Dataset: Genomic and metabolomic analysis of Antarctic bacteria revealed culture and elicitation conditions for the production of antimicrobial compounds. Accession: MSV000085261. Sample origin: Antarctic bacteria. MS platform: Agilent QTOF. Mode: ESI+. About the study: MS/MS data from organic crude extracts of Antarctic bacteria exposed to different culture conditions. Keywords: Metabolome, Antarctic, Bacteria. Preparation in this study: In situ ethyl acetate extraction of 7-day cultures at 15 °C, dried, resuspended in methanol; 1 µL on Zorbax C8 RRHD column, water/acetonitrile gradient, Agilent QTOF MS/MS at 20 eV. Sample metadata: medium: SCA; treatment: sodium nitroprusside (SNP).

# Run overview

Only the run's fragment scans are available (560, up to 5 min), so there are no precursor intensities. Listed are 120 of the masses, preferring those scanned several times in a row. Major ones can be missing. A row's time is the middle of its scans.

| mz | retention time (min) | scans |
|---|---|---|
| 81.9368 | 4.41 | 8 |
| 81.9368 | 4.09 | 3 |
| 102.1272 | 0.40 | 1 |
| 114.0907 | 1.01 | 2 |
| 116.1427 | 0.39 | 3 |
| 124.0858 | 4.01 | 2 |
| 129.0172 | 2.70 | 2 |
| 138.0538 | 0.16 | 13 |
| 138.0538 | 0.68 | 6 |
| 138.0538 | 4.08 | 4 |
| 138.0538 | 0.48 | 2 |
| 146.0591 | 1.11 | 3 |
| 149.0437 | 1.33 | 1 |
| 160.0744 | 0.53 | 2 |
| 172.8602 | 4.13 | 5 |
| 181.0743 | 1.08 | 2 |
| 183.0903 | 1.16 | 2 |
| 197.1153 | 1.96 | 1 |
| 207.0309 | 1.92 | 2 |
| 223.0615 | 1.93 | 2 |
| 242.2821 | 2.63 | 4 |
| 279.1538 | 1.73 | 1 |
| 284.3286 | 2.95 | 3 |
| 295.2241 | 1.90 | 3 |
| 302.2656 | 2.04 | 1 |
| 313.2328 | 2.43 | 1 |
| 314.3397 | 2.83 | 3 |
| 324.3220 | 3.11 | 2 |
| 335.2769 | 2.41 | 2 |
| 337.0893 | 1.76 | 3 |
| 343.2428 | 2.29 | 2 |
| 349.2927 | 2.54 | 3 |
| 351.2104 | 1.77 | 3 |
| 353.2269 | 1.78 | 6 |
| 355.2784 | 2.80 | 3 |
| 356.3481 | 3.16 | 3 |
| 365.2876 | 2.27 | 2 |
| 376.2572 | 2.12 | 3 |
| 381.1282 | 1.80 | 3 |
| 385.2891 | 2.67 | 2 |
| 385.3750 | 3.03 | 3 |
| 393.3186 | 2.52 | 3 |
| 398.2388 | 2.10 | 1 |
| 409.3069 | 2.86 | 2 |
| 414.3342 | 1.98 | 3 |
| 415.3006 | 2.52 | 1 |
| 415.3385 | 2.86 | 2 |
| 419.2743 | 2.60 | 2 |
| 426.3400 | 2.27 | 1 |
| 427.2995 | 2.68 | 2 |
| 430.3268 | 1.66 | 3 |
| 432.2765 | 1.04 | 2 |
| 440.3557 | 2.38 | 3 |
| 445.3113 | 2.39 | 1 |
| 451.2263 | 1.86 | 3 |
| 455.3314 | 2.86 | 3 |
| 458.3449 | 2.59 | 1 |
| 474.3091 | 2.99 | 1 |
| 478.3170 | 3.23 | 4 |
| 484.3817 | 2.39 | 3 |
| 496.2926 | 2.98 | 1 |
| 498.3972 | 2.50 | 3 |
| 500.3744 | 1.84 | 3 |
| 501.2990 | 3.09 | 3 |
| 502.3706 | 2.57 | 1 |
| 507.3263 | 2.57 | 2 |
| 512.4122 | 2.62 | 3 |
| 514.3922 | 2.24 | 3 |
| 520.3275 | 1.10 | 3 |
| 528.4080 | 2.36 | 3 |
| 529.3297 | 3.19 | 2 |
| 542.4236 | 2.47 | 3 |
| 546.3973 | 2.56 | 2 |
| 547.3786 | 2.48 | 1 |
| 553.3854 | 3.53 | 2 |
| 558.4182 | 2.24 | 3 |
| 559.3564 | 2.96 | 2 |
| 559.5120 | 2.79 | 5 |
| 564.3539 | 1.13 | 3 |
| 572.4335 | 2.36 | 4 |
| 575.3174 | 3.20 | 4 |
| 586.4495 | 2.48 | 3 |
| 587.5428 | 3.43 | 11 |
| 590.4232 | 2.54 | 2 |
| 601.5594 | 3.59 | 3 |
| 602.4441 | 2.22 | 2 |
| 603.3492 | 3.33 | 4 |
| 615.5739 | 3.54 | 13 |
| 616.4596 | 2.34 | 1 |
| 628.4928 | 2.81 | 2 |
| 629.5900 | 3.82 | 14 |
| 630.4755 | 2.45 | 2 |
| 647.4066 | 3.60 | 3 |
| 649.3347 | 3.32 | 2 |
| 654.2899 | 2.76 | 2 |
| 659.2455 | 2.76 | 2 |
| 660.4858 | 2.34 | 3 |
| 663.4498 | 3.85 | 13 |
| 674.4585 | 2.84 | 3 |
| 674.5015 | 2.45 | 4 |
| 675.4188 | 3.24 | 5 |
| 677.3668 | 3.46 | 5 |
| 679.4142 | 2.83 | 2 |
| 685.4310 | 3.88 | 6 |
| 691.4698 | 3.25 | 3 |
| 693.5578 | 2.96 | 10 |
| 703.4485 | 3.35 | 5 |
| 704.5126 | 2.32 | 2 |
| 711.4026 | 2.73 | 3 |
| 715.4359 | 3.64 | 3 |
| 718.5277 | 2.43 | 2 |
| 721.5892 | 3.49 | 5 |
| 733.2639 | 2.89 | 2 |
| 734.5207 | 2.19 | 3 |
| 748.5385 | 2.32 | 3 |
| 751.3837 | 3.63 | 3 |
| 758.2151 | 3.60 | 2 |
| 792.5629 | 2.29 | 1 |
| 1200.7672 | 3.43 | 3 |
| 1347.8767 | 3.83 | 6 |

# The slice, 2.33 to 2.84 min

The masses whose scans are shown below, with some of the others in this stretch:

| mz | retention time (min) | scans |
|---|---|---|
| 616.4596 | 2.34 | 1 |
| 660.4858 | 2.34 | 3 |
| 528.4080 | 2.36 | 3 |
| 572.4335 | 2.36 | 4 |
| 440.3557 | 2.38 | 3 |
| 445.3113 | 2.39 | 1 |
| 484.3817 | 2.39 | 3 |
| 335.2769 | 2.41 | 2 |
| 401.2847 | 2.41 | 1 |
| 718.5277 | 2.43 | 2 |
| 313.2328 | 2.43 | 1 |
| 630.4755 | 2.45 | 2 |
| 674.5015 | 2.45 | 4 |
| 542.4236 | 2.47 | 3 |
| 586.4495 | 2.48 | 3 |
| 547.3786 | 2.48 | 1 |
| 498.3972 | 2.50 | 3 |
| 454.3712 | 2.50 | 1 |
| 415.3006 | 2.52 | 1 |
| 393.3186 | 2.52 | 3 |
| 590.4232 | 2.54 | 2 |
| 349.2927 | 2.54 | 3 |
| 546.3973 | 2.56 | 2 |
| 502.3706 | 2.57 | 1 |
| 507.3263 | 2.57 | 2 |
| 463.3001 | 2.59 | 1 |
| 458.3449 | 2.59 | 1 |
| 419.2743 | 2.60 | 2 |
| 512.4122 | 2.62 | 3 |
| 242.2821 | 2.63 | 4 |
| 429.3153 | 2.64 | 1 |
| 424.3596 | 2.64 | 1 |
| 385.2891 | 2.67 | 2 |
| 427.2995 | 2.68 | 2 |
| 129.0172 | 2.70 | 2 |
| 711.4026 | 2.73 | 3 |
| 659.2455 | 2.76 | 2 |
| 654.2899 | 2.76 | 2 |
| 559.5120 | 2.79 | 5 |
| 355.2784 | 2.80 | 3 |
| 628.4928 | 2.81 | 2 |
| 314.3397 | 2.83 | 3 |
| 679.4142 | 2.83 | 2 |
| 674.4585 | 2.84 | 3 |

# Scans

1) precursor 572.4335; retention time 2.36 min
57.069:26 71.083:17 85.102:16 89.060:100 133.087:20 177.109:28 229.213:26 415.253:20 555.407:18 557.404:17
Ion C28H62NO10+, likely [M+NH4]+ of C28H58O10; structure open. Estimated probability 0.94.
Peaks:
m/z 555.407 C28H59O10+ (NH3 lost)
m/z 415.253 C18H39O10+
m/z 229.213 C14H29O2+
m/z 89.060 C4H9O2+
m/z 85.102 C6H13+
m/z 57.069 C4H9+
Chance of each structure for C28H58O10 [M+NH4]+:
CCCCCCCCCCOCCOCCOCCOCCOCCOCCOCCOCCOCCO 0.53
CC(C)CCCCCCCOCCOCCOCCOCCOCCOCCOCCOCCOCCO 0.04
something else 0.43

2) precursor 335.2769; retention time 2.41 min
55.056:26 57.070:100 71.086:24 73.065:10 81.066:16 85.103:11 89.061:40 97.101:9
Ion C18H39O5+, likely [M+H]+ of C18H38O5; structure open. Estimated probability 0.98.
Peaks:
m/z 97.101 C7H13+
m/z 73.065 C4H9O+
m/z 71.086 C5H11+
m/z 57.070 C4H9+
Chance of each structure for C18H38O5 [M+H]+:
2-[2-[2-(2-decoxyethoxy)ethoxy]ethoxy]ethanol, CCCCCCCCCCOCCOCCOCCOCCO 0.46
2-[2-[2-[2-(3-methylnonoxy)ethoxy]ethoxy]ethoxy]ethanol, CCCCCCC(C)CCOCCOCCOCCOCCO 0.06
something else 0.48

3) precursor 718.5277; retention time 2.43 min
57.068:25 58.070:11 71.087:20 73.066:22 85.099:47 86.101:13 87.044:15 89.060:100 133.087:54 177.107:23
Ion C35H76NO13+, likely [M+NH4]+ of C35H72O13; structure open. Estimated probability 0.96. Likely class: Organooxygen compounds.
Peaks:
m/z 133.087 C6H13O3+
m/z 89.060 C4H9O2+
m/z 87.044 C4H7O2+
m/z 73.066 C4H9O+
m/z 71.087 C5H11+
m/z 57.068 C4H9+
Chance of each structure for C35H72O13 [M+NH4]+:
CCCCCCCCCCCOCCOCCOCCOCCOCCOCCOCCOCCOCCOCCOCCOCCO 0.48
something else 0.52

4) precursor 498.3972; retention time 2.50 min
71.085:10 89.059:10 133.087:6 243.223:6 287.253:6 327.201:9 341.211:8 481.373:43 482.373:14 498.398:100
Ion C25H56NO8+, likely [M+NH4]+ of C25H52O8; structure open. Estimated probability 0.91. Likely class: Organooxygen compounds.
Peaks:
m/z 498.398 C25H56NO8+ precursor
m/z 481.373 C25H53O8+ (NH3 lost)
m/z 327.201 C14H31O8+
m/z 133.087 C6H13O3+
m/z 89.059 C4H9O2+
m/z 71.085 C5H11+
Chance of each structure for C25H52O8 [M+NH4]+:
CCCCCCCCCCCOCCOCCOCCOCCOCCOCCOCCO 0.47
something else 0.53

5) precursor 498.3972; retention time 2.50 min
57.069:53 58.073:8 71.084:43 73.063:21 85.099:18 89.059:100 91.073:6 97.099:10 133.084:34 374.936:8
Tentatively CCCCCCCCCCCOCCOCCOCCOCCOCCOCCOCCO or a related isomer (C25H52O8, [M+NH4]+). Estimated probability 0.55.
Peaks:
m/z 133.084 C6H13O3+
m/z 89.059 C4H9O2+
m/z 73.063 C4H9O+
m/z 71.084 C5H11+
m/z 57.069 C4H9+

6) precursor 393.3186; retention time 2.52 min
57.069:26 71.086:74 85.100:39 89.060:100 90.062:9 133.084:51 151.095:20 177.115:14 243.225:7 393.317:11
Tentatively 2-[2-[2-[2-(2-undecoxyethoxy)ethoxy]ethoxy]ethoxy]ethanol, CCCCCCCCCCCOCCOCCOCCOCCOCCO or a related isomer (C21H44O6, [M+H]+). Estimated probability 0.69.
Peaks:
m/z 393.317 C21H45O6+ precursor
m/z 151.095 C6H15O4+
m/z 85.100 C6H13+
m/z 71.086 C5H11+
m/z 57.069 C4H9+

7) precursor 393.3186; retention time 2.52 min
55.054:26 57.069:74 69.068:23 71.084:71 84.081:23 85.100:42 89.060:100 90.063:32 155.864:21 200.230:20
Low-mass fragments fit 89.060 C4H9O2+, 85.100 C6H13+, 84.081 C5H10N+, 71.084 C5H11+, 57.069 C4H9+, 55.054 C4H7+. Commonly read as 89.060 (polyethylene glycol unit), 84.081 (lysine or pipecolate immonium), though other structures fit.

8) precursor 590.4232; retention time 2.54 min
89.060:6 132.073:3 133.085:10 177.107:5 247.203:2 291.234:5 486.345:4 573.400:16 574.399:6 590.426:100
Ion formula probably C31H60NO9+. Estimated probability 0.75.
Peaks:
m/z 590.426 C31H60NO9+ precursor
m/z 574.399 C30H56NO9+ (CH4 lost)
m/z 573.400 C31H57O9+ (NH3 lost)
m/z 486.345 C26H48NO7+
m/z 247.203 C17H27O+

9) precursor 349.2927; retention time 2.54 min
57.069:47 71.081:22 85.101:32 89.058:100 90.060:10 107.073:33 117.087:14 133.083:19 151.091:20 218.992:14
The ion is C19H41O5+. A better scan would help confirm this. Estimated probability 0.96.
Peaks:
m/z 85.101 C6H13+
m/z 57.069 C4H9+

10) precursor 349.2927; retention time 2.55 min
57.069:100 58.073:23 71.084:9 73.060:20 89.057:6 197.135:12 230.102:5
The ion is C19H41O5+. A better scan would help confirm this. Estimated probability 0.96.
Peaks:
m/z 71.084 C5H11+
m/z 57.069 C4H9+

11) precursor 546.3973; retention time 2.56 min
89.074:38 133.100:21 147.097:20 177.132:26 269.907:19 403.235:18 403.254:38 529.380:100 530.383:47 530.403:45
The ion is C29H56NO8+. A better scan would help confirm this.

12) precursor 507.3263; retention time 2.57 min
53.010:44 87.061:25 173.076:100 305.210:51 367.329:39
Ion formula probably C27H48NaO7+. Another ion of the same compound would help confirm this.

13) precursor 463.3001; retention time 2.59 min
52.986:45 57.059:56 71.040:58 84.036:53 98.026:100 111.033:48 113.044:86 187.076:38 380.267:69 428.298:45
Ion formula probably C25H44NaO6+. A better scan would help confirm this.

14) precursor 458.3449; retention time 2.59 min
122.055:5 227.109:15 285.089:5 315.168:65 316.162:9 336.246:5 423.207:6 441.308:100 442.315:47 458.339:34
Ion formula probably C25H48NO6+. Another ion of the same compound would help confirm this.

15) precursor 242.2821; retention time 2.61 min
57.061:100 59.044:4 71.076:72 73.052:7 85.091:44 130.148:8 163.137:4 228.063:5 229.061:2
The ion is C16H36N+. A better scan would help confirm this. Some main peaks are unassigned, so the spectrum may be mixed.

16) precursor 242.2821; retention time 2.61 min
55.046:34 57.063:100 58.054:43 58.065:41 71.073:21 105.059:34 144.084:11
The ion is C16H36N+. A better scan would help confirm this. Some main peaks are unassigned, so the spectrum may be mixed.

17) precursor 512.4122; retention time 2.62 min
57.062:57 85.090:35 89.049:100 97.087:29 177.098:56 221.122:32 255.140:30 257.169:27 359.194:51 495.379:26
Ion formula probably C26H58NO8+. A better scan would help confirm this. Some main peaks are unassigned, so the spectrum may be mixed.

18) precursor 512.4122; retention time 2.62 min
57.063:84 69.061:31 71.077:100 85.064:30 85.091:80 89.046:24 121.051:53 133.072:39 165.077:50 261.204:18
The ion is C26H58NO8+. A better scan would help confirm this. Some main peaks are unassigned, so the spectrum may be mixed.

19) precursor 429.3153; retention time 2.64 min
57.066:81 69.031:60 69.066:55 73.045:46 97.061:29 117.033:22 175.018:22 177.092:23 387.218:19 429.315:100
Ion formula probably C22H46NaO6+. Another ion of the same compound would help confirm this.

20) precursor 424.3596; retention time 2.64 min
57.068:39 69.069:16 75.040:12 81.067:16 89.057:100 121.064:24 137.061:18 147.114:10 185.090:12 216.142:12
The ion is C22H50NO6+. A better scan would help confirm this. Some main peaks are unassigned, so the spectrum may be mixed.

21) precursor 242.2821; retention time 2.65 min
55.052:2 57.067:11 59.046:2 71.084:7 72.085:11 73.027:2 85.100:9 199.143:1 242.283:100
The ion is C16H36N+. A better scan would help confirm this.

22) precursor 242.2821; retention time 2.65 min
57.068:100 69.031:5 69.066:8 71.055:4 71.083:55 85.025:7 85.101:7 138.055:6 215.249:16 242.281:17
The ion is C16H36N+. Estimated probability 0.97. Likely class: Organonitrogen compounds. A better scan would help confirm this.
Peaks:
m/z 242.281 C16H36N+ precursor
m/z 85.101 C6H13+
m/z 57.068 C4H9+

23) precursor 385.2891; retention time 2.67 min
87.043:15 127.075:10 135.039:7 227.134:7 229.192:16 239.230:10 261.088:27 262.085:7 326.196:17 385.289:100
The ion is C20H42NaO5+. Another ion of the same compound would help confirm this.

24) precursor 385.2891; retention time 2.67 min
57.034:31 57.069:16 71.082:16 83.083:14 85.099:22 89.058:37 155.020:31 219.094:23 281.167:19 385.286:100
Low-mass fragments fit 89.058 C4H9O2+, 57.069 C4H9+, 57.034 C3H5O+. Commonly read as 89.058 (polyethylene glycol unit), though other structures fit.

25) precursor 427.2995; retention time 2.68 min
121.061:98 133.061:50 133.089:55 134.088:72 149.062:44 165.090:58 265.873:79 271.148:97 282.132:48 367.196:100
No annotation.

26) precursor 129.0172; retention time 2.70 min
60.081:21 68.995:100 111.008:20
Ion C5H5O4+, likely [M+H]+ of C5H4O4; structure open. Estimated probability 0.86.
Peaks:
m/z 111.008 C5H3O3+ (H2O lost)
m/z 68.995 C3HO2+ (C2H4O2 lost)
Chance of each structure for C5H4O4 [M+H]+:
1,4-dioxepine-5,7-dione, O=C1CC(=O)OC=CO1 0.28
4-hydroxy-3H-pyran-2,6-dione, O=C1C=C(O)CC(=O)O1 0.04
something else 0.68

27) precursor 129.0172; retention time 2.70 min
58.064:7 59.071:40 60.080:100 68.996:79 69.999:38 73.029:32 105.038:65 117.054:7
The ion is C5H5O4+. A better scan would help confirm this. Some main peaks are unassigned, so the spectrum may be mixed.

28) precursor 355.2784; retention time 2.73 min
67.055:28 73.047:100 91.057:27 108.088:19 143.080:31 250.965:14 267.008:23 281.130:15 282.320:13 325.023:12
Reads as siloxane background ion. A better scan would help confirm this. Estimated probability 0.93.

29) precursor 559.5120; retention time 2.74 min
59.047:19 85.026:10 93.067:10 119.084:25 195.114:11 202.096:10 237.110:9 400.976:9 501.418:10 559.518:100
The ion is C34H68N2NaO2+. Another ion of the same compound would help confirm this.

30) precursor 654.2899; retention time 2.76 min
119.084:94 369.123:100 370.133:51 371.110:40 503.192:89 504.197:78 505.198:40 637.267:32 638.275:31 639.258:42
Precursor loses NH3 to 637.267.

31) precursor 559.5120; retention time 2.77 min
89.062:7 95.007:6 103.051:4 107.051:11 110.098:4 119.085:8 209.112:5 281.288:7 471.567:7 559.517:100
The ion is C34H68N2NaO2+. Another ion of the same compound would help confirm this.

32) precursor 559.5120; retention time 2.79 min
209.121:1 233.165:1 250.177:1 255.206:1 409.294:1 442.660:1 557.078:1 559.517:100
Ion formula probably C34H68N2NaO2+. Another ion of the same compound would help confirm this.

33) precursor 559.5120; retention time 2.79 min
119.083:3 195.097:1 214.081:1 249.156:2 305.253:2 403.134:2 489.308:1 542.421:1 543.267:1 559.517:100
Ion formula probably C34H68N2NaO2+. Another ion of the same compound would help confirm this.

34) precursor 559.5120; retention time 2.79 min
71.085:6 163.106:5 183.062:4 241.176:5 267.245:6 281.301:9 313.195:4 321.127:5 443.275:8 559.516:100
The ion is C34H68N2NaO2+. Another ion of the same compound would help confirm this.

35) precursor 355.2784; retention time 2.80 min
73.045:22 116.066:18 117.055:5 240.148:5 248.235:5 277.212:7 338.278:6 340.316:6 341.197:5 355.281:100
Reads as siloxane background ion. A better scan would help confirm this. Estimated probability 0.93.

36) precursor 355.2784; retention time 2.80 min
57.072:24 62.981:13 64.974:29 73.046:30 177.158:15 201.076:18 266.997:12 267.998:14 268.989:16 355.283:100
Reads as siloxane background ion. A better scan would help confirm this. Estimated probability 0.93.

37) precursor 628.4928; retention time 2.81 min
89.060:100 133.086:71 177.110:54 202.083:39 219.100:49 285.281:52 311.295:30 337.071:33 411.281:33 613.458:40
Low-mass fragments fit 89.060 C4H9O2+. Commonly read as 89.060 (polyethylene glycol unit), though other structures fit.

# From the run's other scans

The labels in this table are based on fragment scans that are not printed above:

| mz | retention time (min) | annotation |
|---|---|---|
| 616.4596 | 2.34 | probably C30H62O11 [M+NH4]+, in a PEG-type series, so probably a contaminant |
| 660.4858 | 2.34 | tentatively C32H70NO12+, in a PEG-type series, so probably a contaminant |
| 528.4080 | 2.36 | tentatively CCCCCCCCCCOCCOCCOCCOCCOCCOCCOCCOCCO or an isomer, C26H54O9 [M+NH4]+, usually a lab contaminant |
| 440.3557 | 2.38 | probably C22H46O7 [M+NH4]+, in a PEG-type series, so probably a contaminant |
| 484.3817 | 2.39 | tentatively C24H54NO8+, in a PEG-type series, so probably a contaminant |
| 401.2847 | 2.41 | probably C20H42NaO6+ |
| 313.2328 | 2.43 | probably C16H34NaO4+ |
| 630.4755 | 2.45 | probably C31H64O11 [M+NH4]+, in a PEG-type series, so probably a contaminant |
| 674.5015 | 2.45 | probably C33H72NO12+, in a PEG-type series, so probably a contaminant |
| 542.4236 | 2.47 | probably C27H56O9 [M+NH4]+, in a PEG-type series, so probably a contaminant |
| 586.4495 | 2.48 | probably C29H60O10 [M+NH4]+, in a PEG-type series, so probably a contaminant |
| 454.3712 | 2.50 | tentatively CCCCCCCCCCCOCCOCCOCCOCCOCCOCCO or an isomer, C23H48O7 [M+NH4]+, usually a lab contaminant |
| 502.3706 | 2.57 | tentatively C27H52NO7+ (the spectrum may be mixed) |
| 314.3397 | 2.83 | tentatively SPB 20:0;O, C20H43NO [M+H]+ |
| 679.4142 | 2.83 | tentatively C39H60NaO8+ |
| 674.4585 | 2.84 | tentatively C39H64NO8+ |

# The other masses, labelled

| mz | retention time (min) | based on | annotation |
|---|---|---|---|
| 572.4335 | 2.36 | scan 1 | probably C28H58O10 [M+NH4]+, in a PEG-type series, so probably a contaminant |
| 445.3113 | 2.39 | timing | probably [M+Na]+ of the molecule that gives 440.3557 (C22H46O7), in a PEG-type series, so probably a contaminant |
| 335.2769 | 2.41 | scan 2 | probably C18H38O5 [M+H]+ |
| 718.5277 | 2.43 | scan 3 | probably C35H72O13 [M+NH4]+, in a PEG-type series, so probably a contaminant |
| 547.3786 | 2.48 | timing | probably [M+Na]+ of the molecule that gives 542.4236 (C27H56O9), in a PEG-type series, so probably a contaminant |
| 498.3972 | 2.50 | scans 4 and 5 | tentatively CCCCCCCCCCCOCCOCCOCCOCCOCCOCCOCCO or an isomer, C25H52O8 [M+NH4]+, usually a lab contaminant |
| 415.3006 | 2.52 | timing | probably [M+Na]+ of the molecule that gives 393.3186 (C21H44O6), usually a lab contaminant |
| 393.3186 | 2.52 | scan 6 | tentatively 2-[2-[2-[2-(2-undecoxyethoxy)ethoxy]ethoxy]ethoxy]ethanol or an isomer, C21H44O6 [M+H]+, usually a lab contaminant |
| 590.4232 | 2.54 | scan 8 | tentatively C31H60NO9+ |
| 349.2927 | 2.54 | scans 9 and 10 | probably C19H41O5+ |
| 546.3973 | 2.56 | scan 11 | probably C29H56NO8+ |
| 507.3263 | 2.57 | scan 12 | tentatively C27H48NaO7+ |
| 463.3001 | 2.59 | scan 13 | tentatively C25H44NaO6+ |
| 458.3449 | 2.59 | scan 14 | tentatively C25H48NO6+ |
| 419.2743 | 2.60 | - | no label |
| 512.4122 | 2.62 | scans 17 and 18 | tentatively C26H58NO8+ (the spectrum may be mixed) |
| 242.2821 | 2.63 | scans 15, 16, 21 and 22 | probably C16H36N+ (the spectrum may be mixed) |
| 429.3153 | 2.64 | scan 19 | tentatively C22H46NaO6+ |
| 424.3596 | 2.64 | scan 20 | probably C22H50NO6+ (the spectrum may be mixed) |
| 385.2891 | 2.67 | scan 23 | probably C20H42NaO5+ |
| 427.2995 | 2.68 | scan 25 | no label |
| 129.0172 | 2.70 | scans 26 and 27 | probably C5H4O4 [M+H]+ |
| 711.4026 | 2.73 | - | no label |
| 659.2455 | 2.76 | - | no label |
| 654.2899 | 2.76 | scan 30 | no label |
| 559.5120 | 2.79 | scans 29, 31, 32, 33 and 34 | probably C34H68N2NaO2+ |
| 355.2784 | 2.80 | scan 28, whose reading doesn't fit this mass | no label |
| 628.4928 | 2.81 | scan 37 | no label |

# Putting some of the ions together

- At 2.38 min, 2 masses probably come from one molecule, C22H46O7, in a PEG-type series, so probably a contaminant: 440.3557 [M+NH4]+ and 445.3113 [M+Na]+.
- At 2.47 min, 2 masses probably come from one molecule, C27H56O9, in a PEG-type series, so probably a contaminant: 542.4236 [M+NH4]+ and 547.3786 [M+Na]+.
- At 2.52 min, 2 masses probably come from one molecule, tentatively 2-[2-[2-[2-(2-undecoxyethoxy)ethoxy]ethoxy]ethoxy]ethanol or an isomer (C21H44O6), usually a lab contaminant: 393.3186 [M+H]+ and 415.3006 [M+Na]+.